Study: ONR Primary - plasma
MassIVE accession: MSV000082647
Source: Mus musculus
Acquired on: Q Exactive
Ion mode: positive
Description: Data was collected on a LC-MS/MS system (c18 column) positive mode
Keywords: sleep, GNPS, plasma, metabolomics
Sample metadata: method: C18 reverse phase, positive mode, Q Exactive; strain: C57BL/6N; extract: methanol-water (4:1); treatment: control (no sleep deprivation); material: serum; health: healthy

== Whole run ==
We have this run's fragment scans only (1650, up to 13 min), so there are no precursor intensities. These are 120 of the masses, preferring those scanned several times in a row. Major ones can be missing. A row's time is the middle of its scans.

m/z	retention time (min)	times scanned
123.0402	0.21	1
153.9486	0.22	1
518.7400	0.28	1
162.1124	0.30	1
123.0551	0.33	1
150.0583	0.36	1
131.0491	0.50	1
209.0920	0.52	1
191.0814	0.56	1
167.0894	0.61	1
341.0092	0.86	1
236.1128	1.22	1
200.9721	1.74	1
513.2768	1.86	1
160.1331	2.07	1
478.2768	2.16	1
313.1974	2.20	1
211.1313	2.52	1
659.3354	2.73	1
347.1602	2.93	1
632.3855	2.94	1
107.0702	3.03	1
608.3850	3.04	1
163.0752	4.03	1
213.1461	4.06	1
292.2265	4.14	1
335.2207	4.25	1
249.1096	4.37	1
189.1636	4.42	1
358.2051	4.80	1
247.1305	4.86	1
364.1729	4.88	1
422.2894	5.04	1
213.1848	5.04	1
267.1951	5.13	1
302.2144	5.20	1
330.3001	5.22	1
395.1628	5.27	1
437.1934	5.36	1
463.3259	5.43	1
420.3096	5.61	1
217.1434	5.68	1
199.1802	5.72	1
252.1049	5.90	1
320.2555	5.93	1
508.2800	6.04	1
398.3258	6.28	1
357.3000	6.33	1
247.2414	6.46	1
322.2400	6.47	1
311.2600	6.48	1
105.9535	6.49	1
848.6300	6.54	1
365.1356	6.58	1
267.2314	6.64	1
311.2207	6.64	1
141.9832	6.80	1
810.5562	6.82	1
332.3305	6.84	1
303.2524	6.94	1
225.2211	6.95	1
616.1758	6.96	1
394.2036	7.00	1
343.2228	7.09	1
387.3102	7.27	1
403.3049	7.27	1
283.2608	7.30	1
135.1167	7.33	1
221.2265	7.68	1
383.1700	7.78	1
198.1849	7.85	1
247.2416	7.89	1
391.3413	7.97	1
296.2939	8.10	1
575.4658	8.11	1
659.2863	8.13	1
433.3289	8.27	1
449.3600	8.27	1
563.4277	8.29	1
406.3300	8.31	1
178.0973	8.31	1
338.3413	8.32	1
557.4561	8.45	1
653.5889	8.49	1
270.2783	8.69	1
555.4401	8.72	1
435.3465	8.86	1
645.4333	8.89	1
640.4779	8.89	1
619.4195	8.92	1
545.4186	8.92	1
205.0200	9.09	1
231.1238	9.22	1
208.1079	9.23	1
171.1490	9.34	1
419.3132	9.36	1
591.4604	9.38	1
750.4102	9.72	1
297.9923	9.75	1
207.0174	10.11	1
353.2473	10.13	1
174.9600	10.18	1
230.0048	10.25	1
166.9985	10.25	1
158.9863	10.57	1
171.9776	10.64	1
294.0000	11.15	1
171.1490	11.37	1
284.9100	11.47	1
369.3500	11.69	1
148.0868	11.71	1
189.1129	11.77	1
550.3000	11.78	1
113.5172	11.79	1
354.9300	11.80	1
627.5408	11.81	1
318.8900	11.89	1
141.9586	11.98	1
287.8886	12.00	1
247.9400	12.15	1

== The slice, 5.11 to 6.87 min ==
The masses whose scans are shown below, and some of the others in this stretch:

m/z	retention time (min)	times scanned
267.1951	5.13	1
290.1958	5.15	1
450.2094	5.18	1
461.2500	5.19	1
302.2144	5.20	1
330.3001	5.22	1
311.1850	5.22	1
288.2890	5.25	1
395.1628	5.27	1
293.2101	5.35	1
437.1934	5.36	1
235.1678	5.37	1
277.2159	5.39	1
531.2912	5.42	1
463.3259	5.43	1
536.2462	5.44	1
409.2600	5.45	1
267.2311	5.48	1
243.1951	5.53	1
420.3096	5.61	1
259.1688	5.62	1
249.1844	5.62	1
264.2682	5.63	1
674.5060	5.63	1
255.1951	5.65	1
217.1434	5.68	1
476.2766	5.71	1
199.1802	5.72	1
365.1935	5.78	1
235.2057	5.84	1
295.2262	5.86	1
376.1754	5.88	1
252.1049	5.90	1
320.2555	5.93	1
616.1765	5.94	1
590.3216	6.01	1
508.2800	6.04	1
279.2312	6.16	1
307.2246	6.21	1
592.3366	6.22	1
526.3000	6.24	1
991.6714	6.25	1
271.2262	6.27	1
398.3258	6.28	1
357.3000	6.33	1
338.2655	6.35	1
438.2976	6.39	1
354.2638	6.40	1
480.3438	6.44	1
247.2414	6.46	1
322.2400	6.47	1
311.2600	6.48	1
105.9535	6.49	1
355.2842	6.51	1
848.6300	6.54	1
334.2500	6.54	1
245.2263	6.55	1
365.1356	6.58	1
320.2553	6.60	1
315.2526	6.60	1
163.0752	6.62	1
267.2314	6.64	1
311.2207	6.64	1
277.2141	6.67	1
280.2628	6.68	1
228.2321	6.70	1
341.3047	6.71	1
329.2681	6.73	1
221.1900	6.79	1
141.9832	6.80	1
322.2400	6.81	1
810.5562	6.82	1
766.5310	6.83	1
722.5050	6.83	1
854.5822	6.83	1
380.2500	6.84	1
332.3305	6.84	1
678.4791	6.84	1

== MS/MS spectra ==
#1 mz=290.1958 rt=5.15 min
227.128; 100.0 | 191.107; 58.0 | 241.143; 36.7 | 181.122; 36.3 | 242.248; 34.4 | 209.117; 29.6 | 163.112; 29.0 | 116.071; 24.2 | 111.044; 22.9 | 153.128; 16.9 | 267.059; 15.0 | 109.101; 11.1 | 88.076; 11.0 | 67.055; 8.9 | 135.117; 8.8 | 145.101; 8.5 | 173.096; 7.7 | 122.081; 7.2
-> Composition C14H28NO5+; not identified further.
Fragment ions: 241.143: C13H21O4+ | 227.128: C12H19O4+ | 209.117: C12H17O3+ | 191.107: C12H15O2+ | 181.122: C11H17O2+ | 173.096: C12H13O+ | 163.112: C11H15O+ | 153.128: C10H17O+ | 145.101: C11H13+ | 135.117: C10H15+ | 111.044: C6H7O2+ | 109.101: C8H13+ | 67.055: C5H7+

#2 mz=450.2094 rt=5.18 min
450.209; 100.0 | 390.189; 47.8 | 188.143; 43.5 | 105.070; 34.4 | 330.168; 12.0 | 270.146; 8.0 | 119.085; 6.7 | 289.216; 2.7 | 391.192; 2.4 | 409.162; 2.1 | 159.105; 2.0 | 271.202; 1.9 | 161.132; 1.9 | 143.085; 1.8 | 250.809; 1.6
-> Precursor loses C2H4O2 to 390.189, C6H12O6 to 270.146. Fragments with one fitting formula: 119.085 C9H11+, 105.070 C8H9+. Formula: undetermined. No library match.

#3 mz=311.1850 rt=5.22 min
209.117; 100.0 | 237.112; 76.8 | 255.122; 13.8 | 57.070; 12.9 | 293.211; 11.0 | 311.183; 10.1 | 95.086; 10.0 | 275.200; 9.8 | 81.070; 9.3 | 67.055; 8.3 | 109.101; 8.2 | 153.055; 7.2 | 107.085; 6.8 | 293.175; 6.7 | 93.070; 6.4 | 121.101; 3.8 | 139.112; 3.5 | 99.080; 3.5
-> Composition C17H27O5+; not identified further.
Fragment ions: 311.183: C17H27O5+ (precursor) | 293.175: C17H25O4+ (H2O lost) | 255.122: C13H19O5+ (C4H8 lost) | 237.112: C13H17O4+ (C4H10O lost) | 209.117: C12H17O3+ | 153.055: C8H9O3+ | 109.101: C8H13+ | 107.085: C8H11+ | 95.086: C7H11+ | 93.070: C7H9+ | 81.070: C6H9+ | 67.055: C5H7+ | 57.070: C4H9+

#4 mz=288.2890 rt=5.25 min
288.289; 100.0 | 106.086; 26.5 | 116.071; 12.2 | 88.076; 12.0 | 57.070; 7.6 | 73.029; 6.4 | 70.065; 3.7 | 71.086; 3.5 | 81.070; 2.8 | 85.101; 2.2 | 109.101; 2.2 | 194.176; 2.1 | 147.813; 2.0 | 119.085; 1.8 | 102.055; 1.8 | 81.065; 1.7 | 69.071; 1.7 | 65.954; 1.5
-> Composition C17H38NO2+; not identified further.
Fragment ions: 288.289: C17H38NO2+ (precursor) | 109.101: C8H13+ | 85.101: C6H13+ | 81.070: C6H9+ | 73.029: C3H5O2+ | 71.086: C5H11+ | 69.071: C5H9+ | 57.070: C4H9+

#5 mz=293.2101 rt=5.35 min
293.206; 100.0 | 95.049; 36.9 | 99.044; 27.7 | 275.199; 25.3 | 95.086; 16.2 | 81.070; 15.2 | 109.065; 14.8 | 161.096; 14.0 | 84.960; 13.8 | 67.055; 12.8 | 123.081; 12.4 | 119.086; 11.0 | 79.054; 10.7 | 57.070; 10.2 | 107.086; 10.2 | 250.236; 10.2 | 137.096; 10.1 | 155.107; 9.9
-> Precursor loses H2O to 275.199. Fragments with one fitting formula: 155.107 C9H15O2+, 137.096 C9H13O+, 123.081 C8H11O+, 119.086 C9H11+, 109.065 C7H9O+, 107.086 C8H11+, 99.044 C5H7O2+, 95.086 C7H11+, 95.049 C6H7O+, 81.070 C6H9+, 79.054 C6H7+, 67.055 C5H7+. Formula: undetermined. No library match.

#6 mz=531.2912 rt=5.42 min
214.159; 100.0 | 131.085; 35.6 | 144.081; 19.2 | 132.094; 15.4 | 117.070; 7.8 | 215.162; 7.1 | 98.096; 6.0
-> Fragments with one fitting formula: 144.081 C10H10N+, 131.085 C10H11+, 117.070 C9H9+, 98.096 C6H12N+. Formula: undetermined. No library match.

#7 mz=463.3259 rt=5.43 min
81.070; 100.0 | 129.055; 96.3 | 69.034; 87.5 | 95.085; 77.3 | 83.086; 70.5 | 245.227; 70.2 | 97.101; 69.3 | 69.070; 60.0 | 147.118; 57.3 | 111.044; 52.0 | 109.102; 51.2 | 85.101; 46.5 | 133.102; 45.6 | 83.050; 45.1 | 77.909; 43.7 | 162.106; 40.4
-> Composition C24H47O8+; not identified further.
Fragment ions: 245.227: C18H29+ | 147.118: C11H15+ | 133.102: C10H13+ | 129.055: C6H9O3+ | 111.044: C6H7O2+ | 109.102: C8H13+ | 97.101: C7H13+ | 95.085: C7H11+ | 85.101: C6H13+ | 83.086: C6H11+ | 83.050: C5H7O+ | 81.070: C6H9+ | 69.070: C5H9+ | 69.034: C4H5O+

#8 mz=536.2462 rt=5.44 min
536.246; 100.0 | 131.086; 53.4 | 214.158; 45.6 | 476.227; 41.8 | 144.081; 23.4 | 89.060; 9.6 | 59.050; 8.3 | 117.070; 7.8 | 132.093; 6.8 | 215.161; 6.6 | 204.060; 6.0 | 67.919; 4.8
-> Tentative formulas, best first: C25H39NNaO10+ 0.53. If right, neutral C25H39NO10, [M+Na]+. If C25H39NNaO10+: fragment formulas: 476.227 C25H34NO8+, 214.158 C15H20N+, 144.081 C10H10N+, 131.086 C10H11+, 117.070 C9H9+, 89.060 C4H9O2+, 59.050 C3H7O+. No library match.

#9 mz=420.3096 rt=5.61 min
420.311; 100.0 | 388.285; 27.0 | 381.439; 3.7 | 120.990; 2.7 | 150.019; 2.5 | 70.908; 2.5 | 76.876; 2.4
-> Tentative composition C25H42NO4+.
Possible structures for C25H41NO4 [M+H]+ (probability): methyl 4-[(16-methoxy-16-oxohexadecyl)amino]benzoate, COC(=O)CCCCCCCCCCCCCCCNc1ccc(C(=O)OC)cc1, p=0.10 | not listed, p=0.90
Fragment ions: 420.311: C25H42NO4+ (precursor) | 388.285: C24H38NO3+ (CH4O lost) | 150.019: C7H4NO3+

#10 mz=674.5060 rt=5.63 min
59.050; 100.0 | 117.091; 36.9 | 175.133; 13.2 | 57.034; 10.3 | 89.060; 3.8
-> C33H68O12, seen as [M+NH4]+; assigned to PPG (11), CC(O)COC(C)COC(C)COC(C)COC(C)COC(C)COC(C)COC(C)COC(C)COC(C)COC(C)CO. Class: Organooxygen compounds.
Possible structures for C33H68O12 [M+NH4]+ (probability): PPG (11), CC(O)COC(C)COC(C)COC(C)COC(C)COC(C)COC(C)COC(C)COC(C)COC(C)COC(C)CO, p=0.93 | not listed, p=0.07
Fragment ions: 175.133: C9H19O3+ | 117.091: C6H13O2+ | 59.050: C3H7O+ | 57.034: C3H5O+

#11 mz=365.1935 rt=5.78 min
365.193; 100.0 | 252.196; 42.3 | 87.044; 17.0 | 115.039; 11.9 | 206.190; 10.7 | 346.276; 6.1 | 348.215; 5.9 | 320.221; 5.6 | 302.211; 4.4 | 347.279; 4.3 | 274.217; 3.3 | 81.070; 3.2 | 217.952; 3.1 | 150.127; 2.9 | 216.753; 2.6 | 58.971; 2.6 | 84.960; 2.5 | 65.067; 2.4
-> Fragments with one fitting formula: 150.127 C10H16N+, 115.039 C5H7O3+, 87.044 C4H7O2+, 81.070 C6H9+. Formula: undetermined. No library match.

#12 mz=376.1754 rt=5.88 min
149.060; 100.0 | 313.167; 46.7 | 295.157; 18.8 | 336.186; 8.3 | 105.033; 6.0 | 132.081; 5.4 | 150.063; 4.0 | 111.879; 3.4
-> Composition C20H26NO6+; not identified further. Class: Benzene and substituted derivatives.
Fragment ions: 313.167: C19H23NO3+• | 295.157: C19H21NO2+• | 149.060: C9H9O2+ | 105.033: C7H5O+

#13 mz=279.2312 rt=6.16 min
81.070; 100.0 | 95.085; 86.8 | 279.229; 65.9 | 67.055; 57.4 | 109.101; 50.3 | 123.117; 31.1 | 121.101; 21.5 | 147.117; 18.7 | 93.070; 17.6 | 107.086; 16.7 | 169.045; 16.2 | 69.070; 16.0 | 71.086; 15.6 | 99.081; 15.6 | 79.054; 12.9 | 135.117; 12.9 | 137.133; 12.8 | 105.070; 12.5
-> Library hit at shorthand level: FA 18:2;O | C18H32O3 | [M+H-H2O]+. Only the carbons, unsaturation and extra oxygens of the chain are known.
Fragment ions: 279.229: C18H31O2+ (precursor) | 147.117: C11H15+ | 137.133: C10H17+ | 135.117: C10H15+ | 123.117: C9H15+ | 121.101: C9H13+ | 109.101: C8H13+ | 107.086: C8H11+ | 105.070: C8H9+ | 99.081: C6H11O+ | 95.085: C7H11+ | 93.070: C7H9+ | 81.070: C6H9+ | 79.054: C6H7+ | 71.086: C5H11+ | 69.070: C5H9+ | 67.055: C5H7+

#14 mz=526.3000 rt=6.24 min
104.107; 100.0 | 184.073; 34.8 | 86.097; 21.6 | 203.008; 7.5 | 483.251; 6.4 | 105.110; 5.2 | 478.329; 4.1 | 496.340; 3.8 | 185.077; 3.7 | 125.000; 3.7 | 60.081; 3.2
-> Fragments with one fitting formula: 104.107 C5H14NO+, 86.097 C5H12N+. Formula: undetermined. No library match.

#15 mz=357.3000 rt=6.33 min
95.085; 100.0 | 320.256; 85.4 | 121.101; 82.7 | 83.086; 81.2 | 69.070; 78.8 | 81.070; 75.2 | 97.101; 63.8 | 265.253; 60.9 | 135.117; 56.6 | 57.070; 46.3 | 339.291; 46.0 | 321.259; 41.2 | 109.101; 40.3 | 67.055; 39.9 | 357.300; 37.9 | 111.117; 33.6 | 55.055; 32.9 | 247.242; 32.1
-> [M+H]+ of MG 18:1, C21H40O4.
Fragment ions: 357.300: C21H41O4+ (precursor) | 247.242: C18H31+ | 135.117: C10H15+ | 121.101: C9H13+ | 111.117: C8H15+ | 109.101: C8H13+ | 97.101: C7H13+ | 95.085: C7H11+ | 83.086: C6H11+ | 81.070: C6H9+ | 69.070: C5H9+ | 67.055: C5H7+ | 57.070: C4H9+ | 55.055: C4H7+

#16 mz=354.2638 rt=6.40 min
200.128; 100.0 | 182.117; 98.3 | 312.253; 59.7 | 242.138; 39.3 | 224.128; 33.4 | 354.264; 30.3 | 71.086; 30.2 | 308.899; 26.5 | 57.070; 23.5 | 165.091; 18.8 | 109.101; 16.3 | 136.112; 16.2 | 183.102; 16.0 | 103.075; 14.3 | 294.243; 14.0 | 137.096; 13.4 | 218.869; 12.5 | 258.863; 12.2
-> Composition C20H36NO4+; not identified further.
Fragment ions: 354.264: C20H36NO4+ (precursor) | 312.253: C18H34NO3+ (C2H2O lost) | 294.243: C18H32NO2+ (C2H4O2 lost) | 242.138: C12H20NO4+ | 224.128: C12H18NO3+ | 200.128: C10H18NO3+ | 183.102: C10H15O3+ | 182.117: C10H16NO2+ | 165.091: C10H13O2+ | 137.096: C9H13O+ | 136.112: C9H14N+ | 109.101: C8H13+ | 103.075: C5H11O2+ | 71.086: C5H11+ | 57.070: C4H9+

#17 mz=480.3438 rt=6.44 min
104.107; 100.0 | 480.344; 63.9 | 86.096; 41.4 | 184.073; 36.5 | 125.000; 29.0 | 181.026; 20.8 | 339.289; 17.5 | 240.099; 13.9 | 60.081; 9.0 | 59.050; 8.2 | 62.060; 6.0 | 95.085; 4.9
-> Composition C24H51NO6P+; not identified further.
Fragment ions: 480.344: C24H51NO6P+ (precursor) | 339.289: C21H39O3+ | 240.099: C8H19NO5P+ | 184.073: C5H15NO4P+ | 181.026: C5H10O5P+ | 125.000: C2H6O4P+ | 104.107: C5H14NO+ | 95.085: C7H11+ | 86.096: C5H12N+ | 62.060: C2H8NO+ | 60.081: C3H10N+ | 59.050: C3H7O+

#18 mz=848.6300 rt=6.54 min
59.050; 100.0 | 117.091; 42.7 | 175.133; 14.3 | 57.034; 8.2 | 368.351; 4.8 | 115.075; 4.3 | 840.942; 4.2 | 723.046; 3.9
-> Likely CC(O)COC(C)COC(C)COC(C)COC(C)COC(C)COC(C)COC(C)COC(C)COC(C)COC(C)COC(C)COC(C)COC(C)CO (C42H86O15, [M+NH4]+). Class: Organooxygen compounds.
Possible structures for C42H86O15 [M+NH4]+ (probability): CC(O)COC(C)COC(C)COC(C)COC(C)COC(C)COC(C)COC(C)COC(C)COC(C)COC(C)COC(C)COC(C)COC(C)CO, p=0.80 | not listed, p=0.20
Fragment ions: 175.133: C9H19O3+ | 117.091: C6H13O2+ | 115.075: C6H11O2+ | 59.050: C3H7O+ | 57.034: C3H5O+

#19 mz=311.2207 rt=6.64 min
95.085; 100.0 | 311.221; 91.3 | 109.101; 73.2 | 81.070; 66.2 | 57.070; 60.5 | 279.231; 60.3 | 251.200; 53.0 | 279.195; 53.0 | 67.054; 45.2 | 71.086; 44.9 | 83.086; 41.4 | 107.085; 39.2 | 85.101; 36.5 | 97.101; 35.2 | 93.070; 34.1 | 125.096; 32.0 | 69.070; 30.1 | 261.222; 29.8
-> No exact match. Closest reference: FA 18:2;O ([M+H]+ 297.2424), shifted by +13.9793 (+O -H2). Likely C18H30O4, observed as [M+H]+. Most simply CH2 oxidized to a carbonyl, position undetermined. The formula is firmer than the structure.
Fragment ions: 311.221: C18H31O4+ (precursor) | 125.096: C8H13O+ | 109.101: C8H13+ | 107.085: C8H11+ | 97.101: C7H13+ | 95.085: C7H11+ | 93.070: C7H9+ | 85.101: C6H13+ | 83.086: C6H11+ | 81.070: C6H9+ | 71.086: C5H11+ | 69.070: C5H9+ | 67.054: C5H7+ | 57.070: C4H9+

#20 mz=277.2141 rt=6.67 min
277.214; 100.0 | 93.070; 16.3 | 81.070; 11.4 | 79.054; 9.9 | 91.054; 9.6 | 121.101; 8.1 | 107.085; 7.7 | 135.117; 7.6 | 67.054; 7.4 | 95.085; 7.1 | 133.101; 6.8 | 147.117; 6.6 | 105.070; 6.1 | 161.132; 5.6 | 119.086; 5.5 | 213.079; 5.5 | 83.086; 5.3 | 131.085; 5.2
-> Composition C16H30NaO2+; not identified further. This ion alone may not settle the call.
Fragment ions: 277.214: C16H30NaO2+ (precursor) | 147.117: C11H15+ | 135.117: C10H15+ | 133.101: C10H13+ | 121.101: C9H13+ | 119.086: C9H11+ | 107.085: C8H11+ | 105.070: C8H9+ | 95.085: C7H11+ | 93.070: C7H9+ | 91.054: C7H7+ | 83.086: C6H11+ | 81.070: C6H9+ | 79.054: C6H7+ | 67.054: C5H7+

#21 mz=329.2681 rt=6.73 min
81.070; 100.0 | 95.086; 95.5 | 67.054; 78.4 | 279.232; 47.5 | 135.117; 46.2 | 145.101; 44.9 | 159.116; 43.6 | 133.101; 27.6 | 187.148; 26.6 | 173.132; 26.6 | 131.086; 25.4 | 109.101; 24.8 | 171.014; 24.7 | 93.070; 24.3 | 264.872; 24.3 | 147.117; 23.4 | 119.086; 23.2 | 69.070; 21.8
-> C19H37O4+; most likely C19H36O4 as [M+H]+. No structure assigned.
Fragment ions: 279.232: C18H31O2+ | 173.132: C13H17+ | 159.116: C12H15+ | 147.117: C11H15+ | 145.101: C11H13+ | 135.117: C10H15+ | 133.101: C10H13+ | 131.086: C10H11+ | 119.086: C9H11+ | 109.101: C8H13+ | 95.086: C7H11+ | 93.070: C7H9+ | 81.070: C6H9+ | 69.070: C5H9+ | 67.054: C5H7+

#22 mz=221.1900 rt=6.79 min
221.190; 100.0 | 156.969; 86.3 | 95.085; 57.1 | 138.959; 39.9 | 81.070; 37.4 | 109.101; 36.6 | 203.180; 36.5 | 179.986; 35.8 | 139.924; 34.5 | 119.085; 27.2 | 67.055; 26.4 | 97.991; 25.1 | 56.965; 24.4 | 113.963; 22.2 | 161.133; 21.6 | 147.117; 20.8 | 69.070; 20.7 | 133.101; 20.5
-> C15H25O+; most likely C15H24O as [M+H]+. No structure assigned.
Fragment ions: 221.190: C15H25O+ (precursor) | 203.180: C15H23+ (H2O lost) | 161.133: C12H17+ (C3H8O lost) | 147.117: C11H15+ (C4H10O lost) | 133.101: C10H13+ (C5H12O lost) | 119.085: C9H11+ | 109.101: C8H13+ | 95.085: C7H11+ | 81.070: C6H9+ | 69.070: C5H9+ | 67.055: C5H7+

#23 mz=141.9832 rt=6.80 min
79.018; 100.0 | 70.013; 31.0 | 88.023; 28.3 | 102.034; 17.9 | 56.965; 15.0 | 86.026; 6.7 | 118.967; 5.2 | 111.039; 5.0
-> Fragments with one fitting formula: 79.018 C5H3O+. Formula: undetermined. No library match.

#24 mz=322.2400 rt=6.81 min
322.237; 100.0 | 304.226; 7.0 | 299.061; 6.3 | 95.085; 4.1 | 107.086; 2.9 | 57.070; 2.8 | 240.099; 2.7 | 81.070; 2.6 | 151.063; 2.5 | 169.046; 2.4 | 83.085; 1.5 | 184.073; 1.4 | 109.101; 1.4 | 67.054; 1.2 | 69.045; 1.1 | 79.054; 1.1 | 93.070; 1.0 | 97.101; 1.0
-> Tentative composition C19H32NO3+.
Fragment ions: 322.237: C19H32NO3+ (precursor) | 304.226: C19H30NO2+ (H2O lost) | 151.063: C8H9NO2+• | 109.101: C8H13+ | 107.086: C8H11+ | 97.101: C7H13+ | 95.085: C7H11+ | 93.070: C7H9+ | 83.085: C6H11+ | 81.070: C6H9+ | 79.054: C6H7+ | 67.054: C5H7+ | 57.070: C4H9+

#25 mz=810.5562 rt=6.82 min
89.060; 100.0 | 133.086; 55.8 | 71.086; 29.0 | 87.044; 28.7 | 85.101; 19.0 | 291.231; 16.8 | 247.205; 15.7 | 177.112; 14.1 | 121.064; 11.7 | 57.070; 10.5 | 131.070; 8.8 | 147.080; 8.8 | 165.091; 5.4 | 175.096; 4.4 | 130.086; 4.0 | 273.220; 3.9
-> Tentatively CCCCCCCCCc1ccc(OCCOCCOCCOCCOCCOCCOCCOCCOCCOCCOCCOCCOCCO)cc1 or a related isomer (C41H76O14, [M+NH4]+).
Possible structures for C41H76O14 [M+NH4]+ (probability): CCCCCCCCCc1ccc(OCCOCCOCCOCCOCCOCCOCCOCCOCCOCCOCCOCCOCCO)cc1, p=0.23 | CCCCCCC(C)(C)c1ccc(OCCOCCOCCOCCOCCOCCOCCOCCOCCOCCOCCOCCOCCO)cc1, p=0.05 | CCC(C)CCC(CC)c1ccc(OCCOCCOCCOCCOCCOCCOCCOCCOCCOCCOCCOCCOCCO)cc1, p=0.05 | CCCCCC(C)(CC)c1ccc(OCCOCCOCCOCCOCCOCCOCCOCCOCCOCCOCCOCCOCCO)cc1, p=0.03 | not listed, p=0.64
Fragment ions: 291.231: C19H31O2+ | 247.205: C17H27O+ | 177.112: C8H17O4+ | 175.096: C8H15O4+ | 165.091: C10H13O2+ | 147.080: C10H11O+ | 133.086: C6H13O3+ | 131.070: C6H11O3+ | 121.064: C8H9O+ | 89.060: C4H9O2+ | 87.044: C4H7O2+ | 85.101: C6H13+ | 71.086: C5H11+ | 57.070: C4H9+

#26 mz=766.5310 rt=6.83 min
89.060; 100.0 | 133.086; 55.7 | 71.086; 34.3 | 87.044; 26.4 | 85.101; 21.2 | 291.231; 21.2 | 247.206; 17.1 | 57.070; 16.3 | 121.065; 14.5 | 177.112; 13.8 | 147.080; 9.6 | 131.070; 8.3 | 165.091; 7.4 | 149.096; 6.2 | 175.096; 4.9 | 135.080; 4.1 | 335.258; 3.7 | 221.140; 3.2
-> Tentatively CCCCCCCCCc1ccc(OCCOCCOCCOCCOCCOCCOCCOCCOCCOCCOCCOCCO)cc1 or a related isomer (C39H72O13, [M+NH4]+).
Possible structures for C39H72O13 [M+NH4]+ (probability): CCCCCCCCCc1ccc(OCCOCCOCCOCCOCCOCCOCCOCCOCCOCCOCCOCCO)cc1, p=0.33 | CCCCCCC(C)(C)c1ccc(OCCOCCOCCOCCOCCOCCOCCOCCOCCOCCOCCOCCO)cc1, p=0.04 | not listed, p=0.63
Fragment ions: 291.231: C19H31O2+ | 247.206: C17H27O+ | 177.112: C8H17O4+ | 175.096: C8H15O4+ | 165.091: C10H13O2+ | 149.096: C10H13O+ | 147.080: C10H11O+ | 135.080: C9H11O+ | 133.086: C6H13O3+ | 131.070: C6H11O3+ | 121.065: C8H9O+ | 89.060: C4H9O2+ | 87.044: C4H7O2+ | 85.101: C6H13+ | 71.086: C5H11+ | 57.070: C4H9+

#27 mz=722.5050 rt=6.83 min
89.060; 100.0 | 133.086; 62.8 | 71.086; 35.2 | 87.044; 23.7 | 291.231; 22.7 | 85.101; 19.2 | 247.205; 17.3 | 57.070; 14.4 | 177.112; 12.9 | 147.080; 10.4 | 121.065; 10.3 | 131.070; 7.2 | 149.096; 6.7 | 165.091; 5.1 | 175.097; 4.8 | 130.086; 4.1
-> Tentatively CCCCCCCCCc1ccc(OCCOCCOCCOCCOCCOCCOCCOCCOCCOCCOCCO)cc1 or a related isomer (C37H68O12, [M+NH4]+). Class: Phenol ethers.
Possible structures for C37H68O12 [M+NH4]+ (probability): CCCCCCCCCc1ccc(OCCOCCOCCOCCOCCOCCOCCOCCOCCOCCOCCO)cc1, p=0.37 | CCCCCCC(C)(C)c1ccc(OCCOCCOCCOCCOCCOCCOCCOCCOCCOCCOCCO)cc1, p=0.11 | CCC(C)CCC(CC)c1ccc(OCCOCCOCCOCCOCCOCCOCCOCCOCCOCCOCCO)cc1, p=0.06 | not listed, p=0.46
Fragment ions: 291.231: C19H31O2+ | 247.205: C17H27O+ | 177.112: C8H17O4+ | 175.097: C8H15O4+ | 165.091: C10H13O2+ | 149.096: C10H13O+ | 147.080: C10H11O+ | 133.086: C6H13O3+ | 131.070: C6H11O3+ | 121.065: C8H9O+ | 89.060: C4H9O2+ | 87.044: C4H7O2+ | 85.101: C6H13+ | 71.086: C5H11+ | 57.070: C4H9+

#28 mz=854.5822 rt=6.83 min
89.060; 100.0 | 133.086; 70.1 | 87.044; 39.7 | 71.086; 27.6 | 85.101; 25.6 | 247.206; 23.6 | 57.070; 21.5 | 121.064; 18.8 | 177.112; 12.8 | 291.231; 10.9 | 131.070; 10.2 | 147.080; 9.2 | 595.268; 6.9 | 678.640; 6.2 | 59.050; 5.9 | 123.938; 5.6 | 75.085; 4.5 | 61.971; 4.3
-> Tentatively CCCCCCCCCc1ccc(OCCOCCOCCOCCOCCOCCOCCOCCOCCOCCOCCOCCOCCOCCO)cc1 or a related isomer (C43H80O15, [M+NH4]+).
Possible structures for C43H80O15 [M+NH4]+ (probability): CCCCCCCCCc1ccc(OCCOCCOCCOCCOCCOCCOCCOCCOCCOCCOCCOCCOCCOCCO)cc1, p=0.33 | CCC(C)CCC(CC)c1ccc(OCCOCCOCCOCCOCCOCCOCCOCCOCCOCCOCCOCCOCCOCCO)cc1, p=0.06 | CCCCCCC(C)(C)c1ccc(OCCOCCOCCOCCOCCOCCOCCOCCOCCOCCOCCOCCOCCOCCO)cc1, p=0.04 | not listed, p=0.57
Fragment ions: 291.231: C19H31O2+ | 247.206: C17H27O+ | 177.112: C8H17O4+ | 147.080: C10H11O+ | 133.086: C6H13O3+ | 131.070: C6H11O3+ | 121.064: C8H9O+ | 89.060: C4H9O2+ | 87.044: C4H7O2+ | 85.101: C6H13+ | 71.086: C5H11+ | 59.050: C3H7O+ | 57.070: C4H9+

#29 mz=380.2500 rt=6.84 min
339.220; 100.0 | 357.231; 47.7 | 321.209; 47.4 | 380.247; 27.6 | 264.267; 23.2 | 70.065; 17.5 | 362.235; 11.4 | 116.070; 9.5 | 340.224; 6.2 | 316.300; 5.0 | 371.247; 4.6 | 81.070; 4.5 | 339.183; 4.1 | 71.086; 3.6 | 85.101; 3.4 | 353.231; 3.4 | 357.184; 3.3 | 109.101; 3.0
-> Fragments with one fitting formula: 116.070 C5H10NO2+, 70.065 C4H8N+. Formula: undetermined. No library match.

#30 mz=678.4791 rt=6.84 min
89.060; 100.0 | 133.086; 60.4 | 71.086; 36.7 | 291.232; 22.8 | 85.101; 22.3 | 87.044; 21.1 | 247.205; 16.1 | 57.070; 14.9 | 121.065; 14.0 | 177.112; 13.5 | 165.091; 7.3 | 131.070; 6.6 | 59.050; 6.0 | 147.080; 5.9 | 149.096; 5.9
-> C35H68NO11+; most likely C35H64O11 as [M+NH4]+. No structure assigned. Class: Phenol ethers.
Possible structures for C35H64O11 [M+NH4]+ (probability): CCCCCCCCCc1ccc(OCCOCCOCCOCCOCCOCCOCCOCCOCCOCCO)cc1, p=0.29 | CCCCCCC(C)(C)c1ccc(OCCOCCOCCOCCOCCOCCOCCOCCOCCOCCO)cc1, p=0.14 | CC(C)C(C)CC(C)(C)c1ccc(OCCOCCOCCOCCOCCOCCOCCOCCOCCOCCO)cc1, p=0.06 | CC(C)CCCCCCc1ccc(OCCOCCOCCOCCOCCOCCOCCOCCOCCOCCO)cc1, p=0.03 | not listed, p=0.48
Fragment ions: 291.232: C19H31O2+ | 247.205: C17H27O+ | 177.112: C8H17O4+ | 165.091: C10H13O2+ | 149.096: C10H13O+ | 147.080: C10H11O+ | 133.086: C6H13O3+ | 131.070: C6H11O3+ | 121.065: C8H9O+ | 89.060: C4H9O2+ | 87.044: C4H7O2+ | 85.101: C6H13+ | 71.086: C5H11+ | 59.050: C3H7O+ | 57.070: C4H9+

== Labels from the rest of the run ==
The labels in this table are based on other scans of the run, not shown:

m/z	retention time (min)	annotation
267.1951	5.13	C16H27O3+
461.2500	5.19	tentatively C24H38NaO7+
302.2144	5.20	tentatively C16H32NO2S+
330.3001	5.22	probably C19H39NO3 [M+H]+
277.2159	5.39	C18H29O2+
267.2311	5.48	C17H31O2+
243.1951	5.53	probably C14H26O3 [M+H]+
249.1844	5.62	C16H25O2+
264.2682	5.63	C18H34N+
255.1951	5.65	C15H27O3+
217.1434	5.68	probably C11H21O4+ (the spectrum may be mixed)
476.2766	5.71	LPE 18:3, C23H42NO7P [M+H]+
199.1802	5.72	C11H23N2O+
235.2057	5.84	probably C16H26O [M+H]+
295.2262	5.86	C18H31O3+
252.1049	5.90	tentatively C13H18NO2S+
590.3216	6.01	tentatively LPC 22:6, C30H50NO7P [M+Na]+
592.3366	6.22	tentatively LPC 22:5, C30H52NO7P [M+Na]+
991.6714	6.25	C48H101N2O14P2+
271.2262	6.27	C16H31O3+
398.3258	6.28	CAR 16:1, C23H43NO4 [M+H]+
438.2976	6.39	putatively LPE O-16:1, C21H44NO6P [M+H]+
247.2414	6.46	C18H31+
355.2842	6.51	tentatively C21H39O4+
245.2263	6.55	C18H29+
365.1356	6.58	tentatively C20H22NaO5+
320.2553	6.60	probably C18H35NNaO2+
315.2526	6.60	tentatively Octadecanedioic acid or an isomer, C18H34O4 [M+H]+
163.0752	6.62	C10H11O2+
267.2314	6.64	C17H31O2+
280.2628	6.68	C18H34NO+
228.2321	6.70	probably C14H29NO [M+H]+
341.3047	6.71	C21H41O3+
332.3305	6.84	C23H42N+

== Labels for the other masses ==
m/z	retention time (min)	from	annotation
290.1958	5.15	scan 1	C14H28NO5+
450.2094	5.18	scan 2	unknown
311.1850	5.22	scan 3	C17H27O5+
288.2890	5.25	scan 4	C17H38NO2+
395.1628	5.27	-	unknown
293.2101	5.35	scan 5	unknown
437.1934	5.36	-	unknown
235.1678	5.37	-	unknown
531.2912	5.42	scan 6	unknown
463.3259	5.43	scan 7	C24H47O8+
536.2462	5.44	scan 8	unknown
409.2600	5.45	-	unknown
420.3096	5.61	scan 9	tentatively C25H42NO4+
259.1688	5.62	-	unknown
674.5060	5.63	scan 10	PPG (11), C33H68O12 [M+NH4]+, usually a lab contaminant
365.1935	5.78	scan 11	unknown
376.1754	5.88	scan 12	C20H26NO6+
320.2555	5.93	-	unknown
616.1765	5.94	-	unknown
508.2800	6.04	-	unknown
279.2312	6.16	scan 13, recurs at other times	putatively FA 18:2;O, C18H32O3 [M+H-H2O]+ (perhaps background, or a peak's tail)
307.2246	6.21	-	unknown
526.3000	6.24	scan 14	unknown
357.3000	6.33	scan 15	MG 18:1, C21H40O4 [M+H]+
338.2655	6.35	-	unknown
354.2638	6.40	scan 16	C20H36NO4+
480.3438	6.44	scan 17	C24H51NO6P+
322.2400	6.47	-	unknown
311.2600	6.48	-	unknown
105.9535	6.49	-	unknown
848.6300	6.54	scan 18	likely CC(O)COC(C)COC(C)COC(C)COC(C)COC(C)COC(C)COC(C)COC(C)COC(C)COC(C)COC(C)COC(C)COC(C)CO, C42H86O15 [M+NH4]+, usually a lab contaminant
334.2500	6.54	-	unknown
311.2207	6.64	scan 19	probably C18H30O4 [M+H]+
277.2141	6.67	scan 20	probably C16H30NaO2+
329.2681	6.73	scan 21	probably C19H36O4 [M+H]+
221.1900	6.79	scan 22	probably C15H24O [M+H]+
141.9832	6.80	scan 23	unknown
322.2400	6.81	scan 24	tentatively C19H32NO3+
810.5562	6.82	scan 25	tentatively CCCCCCCCCc1ccc(OCCOCCOCCOCCOCCOCCOCCOCCOCCOCCOCCOCCOCCO)cc1 or an isomer, C41H76O14 [M+NH4]+, usually a lab contaminant
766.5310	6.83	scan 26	tentatively CCCCCCCCCc1ccc(OCCOCCOCCOCCOCCOCCOCCOCCOCCOCCOCCOCCO)cc1 or an isomer, C39H72O13 [M+NH4]+, usually a lab contaminant
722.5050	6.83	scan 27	tentatively CCCCCCCCCc1ccc(OCCOCCOCCOCCOCCOCCOCCOCCOCCOCCOCCO)cc1 or an isomer, C37H68O12 [M+NH4]+, usually a lab contaminant
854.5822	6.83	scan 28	tentatively CCCCCCCCCc1ccc(OCCOCCOCCOCCOCCOCCOCCOCCOCCOCCOCCOCCOCCOCCO)cc1 or an isomer, C43H80O15 [M+NH4]+, usually a lab contaminant
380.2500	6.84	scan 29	unknown
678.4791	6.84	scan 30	probably C35H64O11 [M+NH4]+, in a PEG-type series, so probably a contaminant